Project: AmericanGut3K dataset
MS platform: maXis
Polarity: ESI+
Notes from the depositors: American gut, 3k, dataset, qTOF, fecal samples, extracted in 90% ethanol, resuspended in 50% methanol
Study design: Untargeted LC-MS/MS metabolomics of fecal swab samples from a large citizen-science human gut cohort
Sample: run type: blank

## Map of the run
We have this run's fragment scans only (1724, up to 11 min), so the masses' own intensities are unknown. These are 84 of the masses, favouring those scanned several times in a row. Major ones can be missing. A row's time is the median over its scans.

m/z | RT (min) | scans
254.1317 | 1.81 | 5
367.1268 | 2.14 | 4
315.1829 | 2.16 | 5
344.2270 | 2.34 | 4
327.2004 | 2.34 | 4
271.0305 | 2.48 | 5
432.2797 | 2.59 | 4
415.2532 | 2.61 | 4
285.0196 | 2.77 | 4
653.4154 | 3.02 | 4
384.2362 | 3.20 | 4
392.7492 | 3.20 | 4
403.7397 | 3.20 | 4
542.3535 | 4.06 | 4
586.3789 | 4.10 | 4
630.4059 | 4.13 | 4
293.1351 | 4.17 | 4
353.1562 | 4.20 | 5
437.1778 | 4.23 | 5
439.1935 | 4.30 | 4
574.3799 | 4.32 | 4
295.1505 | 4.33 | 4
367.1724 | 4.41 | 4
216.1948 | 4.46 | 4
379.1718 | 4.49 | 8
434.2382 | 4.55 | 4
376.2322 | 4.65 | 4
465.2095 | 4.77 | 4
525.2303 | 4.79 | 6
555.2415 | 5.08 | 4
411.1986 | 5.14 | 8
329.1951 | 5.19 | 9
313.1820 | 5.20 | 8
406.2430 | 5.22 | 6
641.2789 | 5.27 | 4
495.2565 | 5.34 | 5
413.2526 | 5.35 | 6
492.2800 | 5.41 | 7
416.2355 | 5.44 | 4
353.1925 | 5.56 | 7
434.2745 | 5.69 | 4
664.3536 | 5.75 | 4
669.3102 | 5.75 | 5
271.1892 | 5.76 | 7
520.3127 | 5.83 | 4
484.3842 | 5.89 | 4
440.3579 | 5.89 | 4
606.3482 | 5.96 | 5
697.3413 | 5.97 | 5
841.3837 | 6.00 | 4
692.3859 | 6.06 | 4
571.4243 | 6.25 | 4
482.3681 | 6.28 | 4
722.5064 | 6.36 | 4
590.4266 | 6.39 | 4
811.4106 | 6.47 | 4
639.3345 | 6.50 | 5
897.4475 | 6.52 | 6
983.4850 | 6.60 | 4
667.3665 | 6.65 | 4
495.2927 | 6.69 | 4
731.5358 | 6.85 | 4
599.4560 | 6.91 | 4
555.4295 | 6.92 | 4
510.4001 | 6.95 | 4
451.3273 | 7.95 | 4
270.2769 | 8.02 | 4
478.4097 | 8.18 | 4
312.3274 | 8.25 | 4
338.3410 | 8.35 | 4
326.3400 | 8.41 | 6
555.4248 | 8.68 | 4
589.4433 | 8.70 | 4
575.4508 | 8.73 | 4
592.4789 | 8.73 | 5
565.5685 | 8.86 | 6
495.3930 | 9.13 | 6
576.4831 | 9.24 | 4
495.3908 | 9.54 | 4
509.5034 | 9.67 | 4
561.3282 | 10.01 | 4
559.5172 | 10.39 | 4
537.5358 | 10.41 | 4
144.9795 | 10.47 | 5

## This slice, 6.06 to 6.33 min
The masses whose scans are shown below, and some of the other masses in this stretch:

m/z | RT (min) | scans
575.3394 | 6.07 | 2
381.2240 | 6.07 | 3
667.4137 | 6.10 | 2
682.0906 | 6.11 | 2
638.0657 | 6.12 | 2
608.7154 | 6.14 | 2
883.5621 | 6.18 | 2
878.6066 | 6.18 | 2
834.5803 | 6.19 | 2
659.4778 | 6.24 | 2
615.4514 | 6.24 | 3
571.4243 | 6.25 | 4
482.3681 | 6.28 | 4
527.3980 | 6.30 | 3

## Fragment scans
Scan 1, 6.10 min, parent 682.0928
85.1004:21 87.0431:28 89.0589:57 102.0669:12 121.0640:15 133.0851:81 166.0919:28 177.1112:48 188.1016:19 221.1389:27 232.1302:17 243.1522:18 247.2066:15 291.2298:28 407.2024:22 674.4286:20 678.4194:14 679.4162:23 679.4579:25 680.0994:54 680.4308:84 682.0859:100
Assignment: Small ions: 89.0589 C4H9O2+, 87.0431 C4H7O2+, 85.1004 C6H13+. No confident formula. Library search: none.

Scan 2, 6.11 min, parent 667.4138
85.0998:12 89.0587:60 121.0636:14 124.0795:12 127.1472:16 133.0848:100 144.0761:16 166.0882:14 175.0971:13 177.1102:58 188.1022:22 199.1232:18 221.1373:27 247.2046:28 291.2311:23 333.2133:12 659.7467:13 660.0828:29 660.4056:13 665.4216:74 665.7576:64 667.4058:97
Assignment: Small ions: 144.0761 C5H10N3O2+, 127.1472 C9H19+, 89.0587 C4H9O2+. No confident formula. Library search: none.

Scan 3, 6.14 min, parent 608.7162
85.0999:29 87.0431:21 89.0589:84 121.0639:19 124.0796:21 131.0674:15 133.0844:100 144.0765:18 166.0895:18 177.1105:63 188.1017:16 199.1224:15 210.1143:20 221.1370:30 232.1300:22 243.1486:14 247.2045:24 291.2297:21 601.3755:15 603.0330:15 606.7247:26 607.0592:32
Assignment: Small ions: 89.0589 C4H9O2+, 87.0431 C4H7O2+. No confident formula. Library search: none.

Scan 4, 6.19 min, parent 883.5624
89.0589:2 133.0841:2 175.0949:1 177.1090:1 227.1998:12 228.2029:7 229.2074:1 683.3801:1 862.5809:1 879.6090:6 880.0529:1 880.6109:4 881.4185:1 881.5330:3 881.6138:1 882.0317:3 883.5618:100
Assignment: Tentatively CCCCCCCCCCCC(=O)OCCOCCOCCOCCOCCOCCOCCOCCOCCOCCOCCOCCOCCOCCOCCO or a related isomer (C42H84O17, [M+Na]+).

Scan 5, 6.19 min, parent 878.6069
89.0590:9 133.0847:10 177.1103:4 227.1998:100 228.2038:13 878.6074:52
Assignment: Comes out with scan 4, and the two masses fit one molecule, C42H84O17, as [M+Na]+ there and [M+NH4]+ here. [M+NH4]+ of C42H84O17; probably CCCCCCCCCCCC(=O)OCCOCCOCCOCCOCCOCCOCCOCCOCCOCCOCCOCCOCCOCCOCCO or a near isomer. (p = 0.76). Likely class: Fatty Acyls.
Fragment ions: 878.6074 = C42H88NO17+ (precursor); 227.1998 = C14H27O2+; 133.0847 = C6H13O3+; 89.0590 = C4H9O2+

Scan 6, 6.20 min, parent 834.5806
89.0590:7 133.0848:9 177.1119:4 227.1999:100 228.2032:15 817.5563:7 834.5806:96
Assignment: [M+NH4]+ of C40H80O16; probably CCCCCCCCCCCC(=O)OCCOCCOCCOCCOCCOCCOCCOCCOCCOCCOCCOCCOCCOCCO or a near isomer. (p = 0.76). Likely class: Fatty Acyls.
Fragment ions: 834.5806 = C40H84NO16+ (precursor); 227.1999 = C14H27O2+; 133.0848 = C6H13O3+; 89.0590 = C4H9O2+

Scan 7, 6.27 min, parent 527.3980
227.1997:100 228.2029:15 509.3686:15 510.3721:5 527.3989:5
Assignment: Tentative composition C26H56NO9+. What was isolated is the M+1 isotope of that ion. (p = 0.68)

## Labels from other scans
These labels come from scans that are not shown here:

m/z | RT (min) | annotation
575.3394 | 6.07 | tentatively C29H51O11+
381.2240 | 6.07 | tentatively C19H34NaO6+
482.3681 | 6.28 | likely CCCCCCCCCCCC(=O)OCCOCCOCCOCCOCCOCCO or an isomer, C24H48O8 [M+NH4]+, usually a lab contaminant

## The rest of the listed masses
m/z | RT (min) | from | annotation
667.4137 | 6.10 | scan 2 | unknown
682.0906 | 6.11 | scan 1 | unknown
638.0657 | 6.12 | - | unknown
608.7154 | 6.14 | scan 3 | unknown
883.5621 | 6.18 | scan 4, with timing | probably [M+Na]+ of the molecule that gives 878.6066 (C42H84O17), usually a lab contaminant
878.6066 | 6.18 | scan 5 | likely CCCCCCCCCCCC(=O)OCCOCCOCCOCCOCCOCCOCCOCCOCCOCCOCCOCCOCCOCCOCCO or an isomer, C42H84O17 [M+NH4]+, usually a lab contaminant
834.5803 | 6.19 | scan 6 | likely CCCCCCCCCCCC(=O)OCCOCCOCCOCCOCCOCCOCCOCCOCCOCCOCCOCCOCCOCCO or an isomer, C40H80O16 [M+NH4]+, usually a lab contaminant
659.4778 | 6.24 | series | likely an ethoxylated polymer, one of a series 44.026 Da apart in neutral mass
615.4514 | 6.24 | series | likely an ethoxylated polymer, one of a series 44.026 Da apart in neutral mass
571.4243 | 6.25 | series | likely an ethoxylated polymer, one of a series 44.026 Da apart in neutral mass
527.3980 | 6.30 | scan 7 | perhaps an isotope peak of C26H56NO9+, in a PEG-type series, so probably a contaminant

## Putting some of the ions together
- At 6.18 min, 2 masses probably come from one molecule, likely CCCCCCCCCCCC(=O)OCCOCCOCCOCCOCCOCCOCCOCCOCCOCCOCCOCCOCCOCCOCCO or an isomer (C42H84O17), usually a lab contaminant: 878.6066 [M+NH4]+ and 883.5621 [M+Na]+.